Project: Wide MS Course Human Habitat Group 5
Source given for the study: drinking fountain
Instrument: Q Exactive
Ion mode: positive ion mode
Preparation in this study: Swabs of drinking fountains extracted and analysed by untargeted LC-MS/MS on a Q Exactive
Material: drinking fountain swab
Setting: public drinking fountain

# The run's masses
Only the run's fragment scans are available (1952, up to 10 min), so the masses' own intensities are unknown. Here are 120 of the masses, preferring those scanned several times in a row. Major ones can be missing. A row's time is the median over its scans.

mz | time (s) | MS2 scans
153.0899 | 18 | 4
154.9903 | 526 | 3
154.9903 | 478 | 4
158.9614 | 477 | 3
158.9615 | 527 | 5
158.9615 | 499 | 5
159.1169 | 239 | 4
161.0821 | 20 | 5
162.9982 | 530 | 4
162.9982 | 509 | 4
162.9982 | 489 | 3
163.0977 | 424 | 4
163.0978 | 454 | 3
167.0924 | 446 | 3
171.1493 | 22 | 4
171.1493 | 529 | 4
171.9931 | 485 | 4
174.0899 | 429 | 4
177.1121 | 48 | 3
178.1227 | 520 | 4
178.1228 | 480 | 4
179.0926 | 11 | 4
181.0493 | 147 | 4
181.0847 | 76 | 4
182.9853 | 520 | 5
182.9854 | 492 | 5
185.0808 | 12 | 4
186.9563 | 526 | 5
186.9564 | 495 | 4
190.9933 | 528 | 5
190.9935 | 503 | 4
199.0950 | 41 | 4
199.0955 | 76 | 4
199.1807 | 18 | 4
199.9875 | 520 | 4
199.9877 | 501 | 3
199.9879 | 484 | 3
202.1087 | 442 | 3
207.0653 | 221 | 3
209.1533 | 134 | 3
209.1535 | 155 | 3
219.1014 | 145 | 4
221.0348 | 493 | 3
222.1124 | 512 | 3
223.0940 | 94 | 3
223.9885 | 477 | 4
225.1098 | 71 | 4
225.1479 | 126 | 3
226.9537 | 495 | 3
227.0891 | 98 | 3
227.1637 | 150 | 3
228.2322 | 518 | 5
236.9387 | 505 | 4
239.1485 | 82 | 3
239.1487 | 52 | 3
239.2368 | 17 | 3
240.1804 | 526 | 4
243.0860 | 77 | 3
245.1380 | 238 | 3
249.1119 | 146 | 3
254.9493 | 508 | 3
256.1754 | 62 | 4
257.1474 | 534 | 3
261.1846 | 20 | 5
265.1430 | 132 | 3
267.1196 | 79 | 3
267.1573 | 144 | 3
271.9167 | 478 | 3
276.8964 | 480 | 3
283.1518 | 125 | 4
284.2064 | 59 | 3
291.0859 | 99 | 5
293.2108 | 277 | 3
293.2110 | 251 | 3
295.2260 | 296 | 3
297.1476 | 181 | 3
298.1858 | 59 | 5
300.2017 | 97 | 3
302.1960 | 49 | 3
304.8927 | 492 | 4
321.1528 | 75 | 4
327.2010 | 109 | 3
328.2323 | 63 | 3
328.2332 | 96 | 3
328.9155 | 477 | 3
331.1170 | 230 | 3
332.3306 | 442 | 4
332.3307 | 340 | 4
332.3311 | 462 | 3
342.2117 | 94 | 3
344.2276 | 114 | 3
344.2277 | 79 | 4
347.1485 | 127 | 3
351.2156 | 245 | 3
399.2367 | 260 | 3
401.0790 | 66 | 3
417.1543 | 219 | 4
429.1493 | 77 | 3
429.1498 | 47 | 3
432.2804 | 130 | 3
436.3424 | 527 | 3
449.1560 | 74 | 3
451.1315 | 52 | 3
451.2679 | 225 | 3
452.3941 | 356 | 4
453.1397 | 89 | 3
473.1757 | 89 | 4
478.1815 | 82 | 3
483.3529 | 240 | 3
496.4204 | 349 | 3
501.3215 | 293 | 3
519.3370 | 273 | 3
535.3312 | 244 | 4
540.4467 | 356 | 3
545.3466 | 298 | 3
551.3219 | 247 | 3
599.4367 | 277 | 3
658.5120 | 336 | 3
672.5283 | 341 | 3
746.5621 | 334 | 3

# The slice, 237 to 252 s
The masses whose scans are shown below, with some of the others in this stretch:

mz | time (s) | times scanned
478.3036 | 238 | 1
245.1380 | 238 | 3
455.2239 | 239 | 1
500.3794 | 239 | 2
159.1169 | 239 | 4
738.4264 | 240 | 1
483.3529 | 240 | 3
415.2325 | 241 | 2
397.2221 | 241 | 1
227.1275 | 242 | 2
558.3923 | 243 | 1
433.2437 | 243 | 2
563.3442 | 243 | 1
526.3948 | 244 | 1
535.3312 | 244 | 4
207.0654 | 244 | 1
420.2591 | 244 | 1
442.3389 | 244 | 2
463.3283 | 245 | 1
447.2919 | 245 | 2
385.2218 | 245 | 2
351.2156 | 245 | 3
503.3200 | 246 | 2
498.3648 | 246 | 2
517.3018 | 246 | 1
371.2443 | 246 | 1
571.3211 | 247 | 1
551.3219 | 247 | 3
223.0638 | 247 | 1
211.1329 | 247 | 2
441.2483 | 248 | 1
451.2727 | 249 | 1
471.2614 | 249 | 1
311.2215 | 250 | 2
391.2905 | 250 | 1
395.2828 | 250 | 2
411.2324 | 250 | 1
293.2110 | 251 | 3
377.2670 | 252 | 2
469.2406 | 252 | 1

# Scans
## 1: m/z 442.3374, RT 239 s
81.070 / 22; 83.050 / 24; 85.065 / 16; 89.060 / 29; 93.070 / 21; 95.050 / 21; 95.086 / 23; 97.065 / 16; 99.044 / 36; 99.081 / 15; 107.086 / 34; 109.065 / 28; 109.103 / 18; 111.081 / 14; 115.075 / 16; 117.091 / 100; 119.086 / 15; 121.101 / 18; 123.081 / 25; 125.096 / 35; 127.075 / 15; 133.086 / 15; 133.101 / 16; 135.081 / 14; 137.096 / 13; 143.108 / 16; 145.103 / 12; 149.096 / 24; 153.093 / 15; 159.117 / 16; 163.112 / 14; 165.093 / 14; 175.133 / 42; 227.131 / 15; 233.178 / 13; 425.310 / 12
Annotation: Tentatively PPG (7), CC(O)COC(C)COC(C)COC(C)COC(C)COC(C)COC(C)CO or a related isomer (C21H44O8, [M+NH4]+).
Peak assignments:
  81.070 C6H9+
  83.050 C5H7O+
  85.065 C5H9O+
  89.060 C4H9O2+
  93.070 C7H9+
  95.050 C6H7O+
  95.086 C7H11+
  97.065 C6H9O+
  99.044 C5H7O2+
  99.081 C6H11O+
  107.086 C8H11+
  109.065 C7H9O+
  111.081 C7H11O+
  115.075 C6H11O2+
  117.091 C6H13O2+
  119.086 C9H11+
  121.101 C9H13+
  123.081 C8H11O+
  125.096 C8H13O+
  127.075 C7H11O2+
  135.081 C9H11O+
  137.096 C9H13O+
  149.096 C10H13O+
  159.117 C12H15+
  163.112 C11H15O+
  175.133 C9H19O3+
  425.310 C21H45O8+ loss of NH3
Chance of each structure for C21H44O8 [M+NH4]+:
  21% PPG (7), CC(O)COC(C)COC(C)COC(C)COC(C)COC(C)COC(C)CO
  79% none of these

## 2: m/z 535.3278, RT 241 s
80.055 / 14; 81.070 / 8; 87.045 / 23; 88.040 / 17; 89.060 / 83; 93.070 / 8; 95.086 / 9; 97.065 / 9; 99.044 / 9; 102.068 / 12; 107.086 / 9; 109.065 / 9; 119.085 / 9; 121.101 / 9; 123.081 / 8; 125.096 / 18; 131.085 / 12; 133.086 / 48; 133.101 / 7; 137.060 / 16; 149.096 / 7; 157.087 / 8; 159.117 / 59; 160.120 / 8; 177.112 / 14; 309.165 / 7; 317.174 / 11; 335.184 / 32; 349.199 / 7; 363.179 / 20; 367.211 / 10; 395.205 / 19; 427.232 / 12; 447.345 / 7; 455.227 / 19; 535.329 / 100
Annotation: Small ions: 159.117 C12H15+, 149.096 C10H13O+, 131.085 C10H11+, 125.096 C8H13O+, 123.081 C8H11O+, 121.101 C9H13+, 119.085 C9H11+, 109.065 C7H9O+, 107.086 C8H11+, 99.044 C5H7O2+, 97.065 C6H9O+, 95.086 C7H11+, 93.070 C7H9+, 89.060 C4H9O2+, 88.040 C3H6NO2+, 87.045 C4H7O2+, 81.070 C6H9+. No formula scored well. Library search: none.

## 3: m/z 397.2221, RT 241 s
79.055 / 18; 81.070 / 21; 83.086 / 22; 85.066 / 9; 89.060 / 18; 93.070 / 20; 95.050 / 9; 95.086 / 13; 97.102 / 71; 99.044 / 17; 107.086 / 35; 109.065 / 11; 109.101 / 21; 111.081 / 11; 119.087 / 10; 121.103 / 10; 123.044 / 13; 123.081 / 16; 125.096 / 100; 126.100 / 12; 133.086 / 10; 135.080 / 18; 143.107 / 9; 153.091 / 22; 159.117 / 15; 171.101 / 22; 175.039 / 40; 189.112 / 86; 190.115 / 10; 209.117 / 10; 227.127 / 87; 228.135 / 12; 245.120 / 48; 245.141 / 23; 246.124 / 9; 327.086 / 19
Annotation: Candidate ion formulas, none certain: C21H33O7+, score 0.66. The first would be C21H32O7 as [M+H]+. Under C21H33O7+: fragment formulas: 227.127 C12H19O4+, 209.117 C12H17O3+, 189.112 C9H17O4+, 175.039 C10H7O3+, 171.101 C9H15O3+, 159.117 C12H15+, 153.091 C9H13O2+, 143.107 C8H15O2+, 135.080 C9H11O+, 125.096 C8H13O+, 123.081 C8H11O+, 123.044 C7H7O2+, 111.081 C7H11O+, 109.101 C8H13+, 109.065 C7H9O+, 107.086 C8H11+, 99.044 C5H7O2+, 97.102 C7H13+, 95.086 C7H11+, 95.050 C6H7O+, 93.070 C7H9+, 89.060 C4H9O2+, 83.086 C6H11+, 81.070 C6H9+, 79.055 C6H7+. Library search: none.

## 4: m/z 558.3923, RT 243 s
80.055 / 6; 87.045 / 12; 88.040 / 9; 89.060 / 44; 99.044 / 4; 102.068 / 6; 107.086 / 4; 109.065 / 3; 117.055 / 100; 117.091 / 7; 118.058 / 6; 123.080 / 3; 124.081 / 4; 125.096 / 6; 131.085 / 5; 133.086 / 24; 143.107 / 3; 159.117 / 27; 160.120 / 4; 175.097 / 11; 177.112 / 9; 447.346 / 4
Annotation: Small ions: 159.117 C12H15+, 125.096 C8H13O+, 117.091 C6H13O2+, 117.055 C5H9O3+, 89.060 C4H9O2+, 88.040 C3H6NO2+, 87.045 C4H7O2+. Candidate ion formulas, none certain: C30H57NO6P+, score 0.27. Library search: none.

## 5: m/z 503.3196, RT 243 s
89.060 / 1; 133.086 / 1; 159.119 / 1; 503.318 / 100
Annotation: Ion C24H48NaO9+, likely [M+Na]+ of C24H48O9; structure open. This ion alone may not settle the call.
Peak assignments:
  89.060 C4H9O2+
  503.318 precursor

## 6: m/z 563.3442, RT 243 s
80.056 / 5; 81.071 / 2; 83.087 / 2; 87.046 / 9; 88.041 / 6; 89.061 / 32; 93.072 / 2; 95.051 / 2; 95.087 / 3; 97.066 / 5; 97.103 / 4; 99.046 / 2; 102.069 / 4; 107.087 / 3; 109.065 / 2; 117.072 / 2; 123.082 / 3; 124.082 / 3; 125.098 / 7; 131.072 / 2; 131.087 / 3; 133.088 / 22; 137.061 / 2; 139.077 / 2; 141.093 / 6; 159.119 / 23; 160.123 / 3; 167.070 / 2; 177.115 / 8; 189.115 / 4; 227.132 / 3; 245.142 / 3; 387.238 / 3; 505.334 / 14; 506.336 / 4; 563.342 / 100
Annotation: Small ions: 109.065 C7H9O+. No formula scored well. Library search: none.

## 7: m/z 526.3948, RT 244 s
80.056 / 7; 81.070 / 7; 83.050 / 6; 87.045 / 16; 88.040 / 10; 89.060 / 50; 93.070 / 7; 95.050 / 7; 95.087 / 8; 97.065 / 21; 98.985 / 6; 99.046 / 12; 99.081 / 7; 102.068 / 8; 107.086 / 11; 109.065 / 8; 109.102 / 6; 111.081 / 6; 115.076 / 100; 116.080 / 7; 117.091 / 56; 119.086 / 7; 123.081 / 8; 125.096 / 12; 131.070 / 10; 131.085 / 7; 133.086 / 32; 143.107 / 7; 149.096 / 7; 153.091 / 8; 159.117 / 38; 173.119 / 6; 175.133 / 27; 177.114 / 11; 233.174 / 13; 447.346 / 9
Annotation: Candidate ion formulas, none certain: C26H56NO9+, score 0.56. Under C26H56NO9+: fragments: 233.174 C12H25O4+, 175.133 C9H19O3+, 159.117 C12H15+, 153.091 C9H13O2+, 149.096 C10H13O+, 143.107 C8H15O2+, 131.085 C10H11+, 131.070 C6H11O3+, 125.096 C8H13O+, 123.081 C8H11O+, 119.086 C9H11+, 117.091 C6H13O2+, 115.076 C6H11O2+, 111.081 C7H11O+, 109.102 C8H13+, 109.065 C7H9O+, 107.086 C8H11+, 99.081 C6H11O+, 97.065 C6H9O+, 95.050 C6H7O+, 93.070 C7H9+, 89.060 C4H9O2+, 87.045 C4H7O2+, 83.050 C5H7O+, 81.070 C6H9+. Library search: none.

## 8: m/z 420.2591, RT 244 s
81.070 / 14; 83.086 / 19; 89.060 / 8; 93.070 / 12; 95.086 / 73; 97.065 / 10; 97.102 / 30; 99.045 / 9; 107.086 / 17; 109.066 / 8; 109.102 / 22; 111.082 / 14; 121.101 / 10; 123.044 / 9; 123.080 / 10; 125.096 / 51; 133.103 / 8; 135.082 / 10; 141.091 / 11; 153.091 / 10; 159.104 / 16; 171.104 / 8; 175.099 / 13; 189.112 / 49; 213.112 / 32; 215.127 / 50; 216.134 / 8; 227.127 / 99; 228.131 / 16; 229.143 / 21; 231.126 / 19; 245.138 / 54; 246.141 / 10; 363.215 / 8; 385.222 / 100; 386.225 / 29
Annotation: Ion formula probably C20H38NO8+.
Peak assignments:
  81.070 C6H9+
  83.086 C6H11+
  89.060 C4H9O2+
  93.070 C7H9+
  95.086 C7H11+
  97.065 C6H9O+
  97.102 C7H13+
  99.045 C5H7O2+
  107.086 C8H11+
  109.102 C8H13+
  121.101 C9H13+
  123.044 C7H7O2+
  123.080 C8H11O+
  125.096 C8H13O+
  141.091 C8H13O2+
  153.091 C9H13O2+
  159.104 C11H13N+•
  175.099 C11H13NO+•
  189.112 C9H17O4+
  213.112 C11H17O4+
  215.127 C11H19O4+
  227.127 C12H19O4+
  229.143 C12H21O4+
  231.126 C14H17NO2+•
  245.138 C12H21O5+
  385.222 C20H33O7+ loss of H2O + NH3

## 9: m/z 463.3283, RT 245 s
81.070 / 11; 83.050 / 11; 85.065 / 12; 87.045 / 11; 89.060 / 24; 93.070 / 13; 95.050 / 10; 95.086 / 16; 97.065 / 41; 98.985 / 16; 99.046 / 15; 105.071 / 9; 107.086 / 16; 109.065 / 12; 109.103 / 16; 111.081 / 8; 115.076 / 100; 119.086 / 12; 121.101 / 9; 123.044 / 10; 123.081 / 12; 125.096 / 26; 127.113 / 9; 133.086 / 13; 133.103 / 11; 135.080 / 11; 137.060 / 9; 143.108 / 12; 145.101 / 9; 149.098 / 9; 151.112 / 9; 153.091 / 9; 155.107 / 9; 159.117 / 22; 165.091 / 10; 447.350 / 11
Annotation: Small ions: 159.117 C12H15+, 155.107 C9H15O2+, 153.091 C9H13O2+, 151.112 C10H15O+, 145.101 C11H13+, 137.060 C8H9O2+, 135.080 C9H11O+, 125.096 C8H13O+, 123.081 C8H11O+, 123.044 C7H7O2+, 121.101 C9H13+, 119.086 C9H11+, 115.076 C6H11O2+, 111.081 C7H11O+, 109.065 C7H9O+, 107.086 C8H11+, 97.065 C6H9O+, 95.086 C7H11+, 95.050 C6H7O+, 93.070 C7H9+, 89.060 C4H9O2+, 87.045 C4H7O2+, 85.065 C5H9O+, 83.050 C5H7O+, 81.070 C6H9+. No formula scored well. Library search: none.

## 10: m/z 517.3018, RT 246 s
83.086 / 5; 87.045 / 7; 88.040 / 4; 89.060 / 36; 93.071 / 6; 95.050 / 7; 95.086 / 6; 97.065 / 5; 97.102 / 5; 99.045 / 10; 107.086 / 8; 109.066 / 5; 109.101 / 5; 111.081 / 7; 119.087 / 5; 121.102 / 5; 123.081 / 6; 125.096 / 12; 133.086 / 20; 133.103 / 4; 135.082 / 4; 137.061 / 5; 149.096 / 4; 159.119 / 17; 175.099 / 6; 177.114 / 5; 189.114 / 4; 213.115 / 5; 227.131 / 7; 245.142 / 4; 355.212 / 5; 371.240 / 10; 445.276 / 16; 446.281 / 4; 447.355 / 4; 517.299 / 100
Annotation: Small ions: 149.096 C10H13O+, 125.096 C8H13O+, 123.081 C8H11O+, 121.102 C9H13+, 111.081 C7H11O+, 109.101 C8H13+, 107.086 C8H11+, 97.102 C7H13+, 97.065 C6H9O+, 95.086 C7H11+, 95.050 C6H7O+, 89.060 C4H9O2+, 88.040 C3H6NO2+, 87.045 C4H7O2+, 83.086 C6H11+. No formula scored well. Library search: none.

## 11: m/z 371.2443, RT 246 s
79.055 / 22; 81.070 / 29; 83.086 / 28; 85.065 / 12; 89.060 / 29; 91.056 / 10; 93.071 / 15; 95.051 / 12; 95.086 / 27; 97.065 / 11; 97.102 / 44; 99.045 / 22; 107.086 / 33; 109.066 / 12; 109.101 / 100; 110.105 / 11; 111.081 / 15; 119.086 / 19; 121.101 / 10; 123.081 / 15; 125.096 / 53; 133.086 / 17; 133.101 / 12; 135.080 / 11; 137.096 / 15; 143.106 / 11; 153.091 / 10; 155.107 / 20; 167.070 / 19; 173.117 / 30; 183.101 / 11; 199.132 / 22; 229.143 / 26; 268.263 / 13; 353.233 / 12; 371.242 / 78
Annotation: Small ions: 173.117 C9H17O3+, 155.107 C9H15O2+, 143.106 C8H15O2+, 137.096 C9H13O+, 135.080 C9H11O+, 125.096 C8H13O+, 123.081 C8H11O+, 121.101 C9H13+, 119.086 C9H11+, 111.081 C7H11O+, 109.101 C8H13+, 107.086 C8H11+, 97.102 C7H13+, 97.065 C6H9O+, 95.086 C7H11+, 89.060 C4H9O2+, 85.065 C5H9O+, 83.086 C6H11+, 81.070 C6H9+, 79.055 C6H7+. No formula scored well. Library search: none. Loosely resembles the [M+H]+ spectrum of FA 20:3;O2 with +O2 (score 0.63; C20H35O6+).

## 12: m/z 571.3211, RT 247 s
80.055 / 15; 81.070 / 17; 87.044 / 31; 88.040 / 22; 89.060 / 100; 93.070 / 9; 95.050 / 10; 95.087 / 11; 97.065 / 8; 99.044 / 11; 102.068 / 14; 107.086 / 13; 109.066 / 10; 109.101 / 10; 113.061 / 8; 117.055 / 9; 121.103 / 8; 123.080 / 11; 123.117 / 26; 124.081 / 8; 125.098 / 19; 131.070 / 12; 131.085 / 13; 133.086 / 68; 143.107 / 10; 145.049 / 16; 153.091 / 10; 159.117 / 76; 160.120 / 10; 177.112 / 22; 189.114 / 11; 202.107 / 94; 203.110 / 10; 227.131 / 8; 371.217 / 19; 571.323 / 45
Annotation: Small ions: 159.117 C12H15+, 143.107 C8H15O2+, 131.085 C10H11+, 131.070 C6H11O3+, 123.117 C9H15+, 123.080 C8H11O+, 117.055 C5H9O3+, 109.101 C8H13+, 107.086 C8H11+, 99.044 C5H7O2+, 97.065 C6H9O+, 93.070 C7H9+, 89.060 C4H9O2+, 88.040 C3H6NO2+, 87.044 C4H7O2+, 81.070 C6H9+. Candidate ion formulas, none certain: C28H47N2O10+, score 0.14. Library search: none.

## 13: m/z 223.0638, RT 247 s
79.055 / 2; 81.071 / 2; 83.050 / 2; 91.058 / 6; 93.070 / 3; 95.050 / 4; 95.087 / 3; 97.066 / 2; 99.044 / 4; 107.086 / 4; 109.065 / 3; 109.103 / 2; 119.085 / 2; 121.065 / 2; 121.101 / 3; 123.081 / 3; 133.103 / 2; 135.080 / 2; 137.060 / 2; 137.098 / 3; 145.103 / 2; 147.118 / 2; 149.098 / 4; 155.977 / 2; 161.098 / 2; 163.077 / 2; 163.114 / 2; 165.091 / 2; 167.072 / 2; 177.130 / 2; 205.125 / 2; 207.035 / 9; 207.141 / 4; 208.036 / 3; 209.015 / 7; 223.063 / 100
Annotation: Likely inorganic or metal-containing ion. A better scan would help confirm this.

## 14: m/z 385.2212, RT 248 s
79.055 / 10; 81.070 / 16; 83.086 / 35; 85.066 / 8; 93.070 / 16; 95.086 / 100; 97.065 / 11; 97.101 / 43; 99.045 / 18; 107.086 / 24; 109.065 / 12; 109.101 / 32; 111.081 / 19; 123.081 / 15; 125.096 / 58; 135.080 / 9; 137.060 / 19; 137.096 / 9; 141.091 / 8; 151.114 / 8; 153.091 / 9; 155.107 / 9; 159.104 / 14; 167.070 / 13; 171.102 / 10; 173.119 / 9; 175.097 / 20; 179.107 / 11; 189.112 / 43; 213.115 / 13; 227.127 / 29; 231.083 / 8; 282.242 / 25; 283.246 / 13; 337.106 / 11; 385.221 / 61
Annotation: Ion formula probably C20H33O7+. This ion alone may not settle the call.
Peak assignments:
  79.055 C6H7+
  81.070 C6H9+
  83.086 C6H11+
  93.070 C7H9+
  95.086 C7H11+
  97.065 C6H9O+
  97.101 C7H13+
  107.086 C8H11+
  109.065 C7H9O+
  109.101 C8H13+
  111.081 C7H11O+
  123.081 C8H11O+
  125.096 C8H13O+
  135.080 C9H11O+
  137.060 C8H9O2+
  137.096 C9H13O+
  141.091 C8H13O2+
  153.091 C9H13O2+
  155.107 C9H15O2+
  167.070 C9H11O3+
  171.102 C9H15O3+
  175.097 C8H15O4+
  179.107 C11H15O2+
  189.112 C9H17O4+
  227.127 C12H19O4+
  385.221 precursor

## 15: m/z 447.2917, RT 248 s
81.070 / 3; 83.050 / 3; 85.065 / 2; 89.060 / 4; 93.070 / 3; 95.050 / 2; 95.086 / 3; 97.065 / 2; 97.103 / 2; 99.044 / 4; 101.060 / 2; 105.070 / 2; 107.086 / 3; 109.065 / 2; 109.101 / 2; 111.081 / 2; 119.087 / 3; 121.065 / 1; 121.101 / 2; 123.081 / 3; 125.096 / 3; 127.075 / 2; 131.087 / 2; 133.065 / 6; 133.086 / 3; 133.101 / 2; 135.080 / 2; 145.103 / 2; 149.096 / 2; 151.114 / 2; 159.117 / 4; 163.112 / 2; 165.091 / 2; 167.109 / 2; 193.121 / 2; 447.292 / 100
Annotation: Tentatively PPG (7), CC(O)COC(C)COC(C)COC(C)COC(C)COC(C)COC(C)CO or a related isomer (C21H44O8, [M+Na]+). This ion alone may not settle the call.
Peak assignments:
  81.070 C6H9+
  83.050 C5H7O+
  85.065 C5H9O+
  89.060 C4H9O2+
  93.070 C7H9+
  95.050 C6H7O+
  95.086 C7H11+
  97.065 C6H9O+
  99.044 C5H7O2+
  101.060 C5H9O2+
  105.070 C8H9+
  107.086 C8H11+
  109.065 C7H9O+
  109.101 C8H13+
  111.081 C7H11O+
  121.065 C8H9O+
  121.101 C9H13+
  123.081 C8H11O+
  125.096 C8H13O+
  127.075 C7H11O2+
  133.065 C9H9O+
  135.080 C9H11O+
  149.096 C10H13O+
  159.117 C12H15+
  163.112 C11H15O+
  165.091 C10H13O2+
  447.292 precursor

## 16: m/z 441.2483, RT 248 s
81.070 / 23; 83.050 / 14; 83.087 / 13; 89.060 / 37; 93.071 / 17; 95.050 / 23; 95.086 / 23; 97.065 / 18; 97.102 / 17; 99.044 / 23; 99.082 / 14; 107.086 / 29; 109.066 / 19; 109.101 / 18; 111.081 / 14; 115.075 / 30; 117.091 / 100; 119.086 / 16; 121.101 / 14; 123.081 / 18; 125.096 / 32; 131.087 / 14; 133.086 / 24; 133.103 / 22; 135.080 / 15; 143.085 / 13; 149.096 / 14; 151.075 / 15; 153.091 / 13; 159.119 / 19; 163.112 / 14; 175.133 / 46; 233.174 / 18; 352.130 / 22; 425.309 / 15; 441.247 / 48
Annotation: Candidate ion formulas, none certain: C23H37O8+, score 0.64. Under C23H37O8+: fragment formulas: 233.174 C12H25O4+, 175.133 C9H19O3+, 163.112 C11H15O+, 153.091 C9H13O2+, 151.075 C9H11O2+, 149.096 C10H13O+, 143.085 C11H11+, 135.080 C9H11O+, 125.096 C8H13O+, 123.081 C8H11O+, 121.101 C9H13+, 119.086 C9H11+, 117.091 C6H13O2+, 115.075 C6H11O2+, 111.081 C7H11O+, 109.101 C8H13+, 107.086 C8H11+, 99.044 C5H7O2+, 97.102 C7H13+, 97.065 C6H9O+, 95.086 C7H11+, 95.050 C6H7O+, 89.060 C4H9O2+, 83.050 C5H7O+, 81.070 C6H9+. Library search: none.

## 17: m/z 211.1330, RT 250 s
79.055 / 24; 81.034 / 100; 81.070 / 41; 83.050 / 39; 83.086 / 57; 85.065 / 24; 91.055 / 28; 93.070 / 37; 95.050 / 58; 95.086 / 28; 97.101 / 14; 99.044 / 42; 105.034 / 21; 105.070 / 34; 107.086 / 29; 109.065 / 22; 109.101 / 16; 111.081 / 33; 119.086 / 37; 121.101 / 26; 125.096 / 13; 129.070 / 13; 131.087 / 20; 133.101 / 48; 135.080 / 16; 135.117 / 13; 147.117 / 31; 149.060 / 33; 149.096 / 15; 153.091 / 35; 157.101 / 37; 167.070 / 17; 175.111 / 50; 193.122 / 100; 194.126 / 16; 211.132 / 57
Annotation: Ion C12H19O3+, likely [M+H]+ of C12H18O3; structure open.
Peak assignments:
  79.055 C6H7+
  81.034 C5H5O+
  81.070 C6H9+
  83.050 C5H7O+
  83.086 C6H11+
  85.065 C5H9O+
  91.055 C7H7+
  93.070 C7H9+
  95.050 C6H7O+
  95.086 C7H11+
  97.101 C7H13+
  99.044 C5H7O2+
  105.034 C7H5O+
  105.070 C8H9+
  107.086 C8H11+
  109.065 C7H9O+
  109.101 C8H13+
  111.081 C7H11O+
  119.086 C9H11+ loss of C3H8O3
  121.101 C9H13+ loss of C3H6O3
  125.096 C8H13O+ loss of C4H6O2
  129.070 C10H9+
  135.080 C9H11O+ loss of C3H8O2
  135.117 C10H15+ loss of C2H4O3
  147.117 C11H15+ loss of CH2O2 + H2O
  149.060 C9H9O2+
  149.096 C10H13O+ loss of C2H6O2
  153.091 C9H13O2+ loss of C3H6O
  157.101 C12H13+ loss of 3 H2O
  167.070 C9H11O3+ loss of C3H8
  175.111 C12H15O+ loss of 2 H2O
  193.122 C12H17O2+ loss of H2O
  211.132 precursor
Chance of each structure for C12H18O3 [M+H]+:
  11% 2-furan-octanoic acid, O=C(O)CCCCCCCc1ccco1
  89% none of these

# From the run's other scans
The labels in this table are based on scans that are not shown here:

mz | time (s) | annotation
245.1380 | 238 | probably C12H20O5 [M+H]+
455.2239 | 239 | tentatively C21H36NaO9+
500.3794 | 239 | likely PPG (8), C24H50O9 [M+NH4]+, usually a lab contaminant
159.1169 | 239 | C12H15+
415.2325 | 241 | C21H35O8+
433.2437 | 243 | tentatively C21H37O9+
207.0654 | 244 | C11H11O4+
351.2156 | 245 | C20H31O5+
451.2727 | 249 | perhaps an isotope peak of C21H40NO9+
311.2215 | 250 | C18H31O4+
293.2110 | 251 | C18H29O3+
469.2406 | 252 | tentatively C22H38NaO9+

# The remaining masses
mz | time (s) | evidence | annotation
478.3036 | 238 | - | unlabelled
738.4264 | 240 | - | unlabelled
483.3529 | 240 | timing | probably [M+H]+ of the molecule that gives 500.3794 (likely PPG (8)), usually a lab contaminant
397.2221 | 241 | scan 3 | unlabelled
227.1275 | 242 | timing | probably [M+H-H2O]+ of the molecule that gives 245.1380 (C12H20O5)
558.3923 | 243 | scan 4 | unlabelled
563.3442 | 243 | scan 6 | unlabelled
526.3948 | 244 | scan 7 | unlabelled
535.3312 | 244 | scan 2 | unlabelled
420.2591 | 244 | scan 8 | tentatively C20H38NO8+
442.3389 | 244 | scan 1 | tentatively PPG (7) or an isomer, C21H44O8 [M+NH4]+, usually a lab contaminant
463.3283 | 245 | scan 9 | unlabelled
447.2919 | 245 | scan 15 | tentatively PPG (7) or an isomer, C21H44O8 [M+Na]+, usually a lab contaminant
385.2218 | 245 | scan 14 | tentatively C20H33O7+
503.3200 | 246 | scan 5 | probably C24H48O9 [M+Na]+
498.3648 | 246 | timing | probably [M+NH4]+ of the molecule that gives 503.3200 (C24H48O9)
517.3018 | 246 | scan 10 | unlabelled
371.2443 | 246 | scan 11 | unlabelled
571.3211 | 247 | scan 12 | unlabelled
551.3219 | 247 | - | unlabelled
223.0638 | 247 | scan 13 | probably an inorganic or metal-containing ion
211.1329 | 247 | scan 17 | probably C12H18O3 [M+H]+
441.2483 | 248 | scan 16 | unlabelled
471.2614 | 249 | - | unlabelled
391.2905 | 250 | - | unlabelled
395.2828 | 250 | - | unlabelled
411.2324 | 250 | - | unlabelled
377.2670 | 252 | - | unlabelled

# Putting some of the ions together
- At 238 s, 2 masses probably come from one molecule, C12H20O5: 245.1380 [M+H]+ and 227.1275 [M+H-H2O]+.
- At 239 s, 2 masses probably come from one molecule, likely PPG (8) (C24H50O9), usually a lab contaminant: 500.3794 [M+NH4]+ and 483.3529 [M+H]+.
- At 246 s, 2 masses probably come from one molecule, C24H48O9: 503.3200 [M+Na]+ and 498.3648 [M+NH4]+.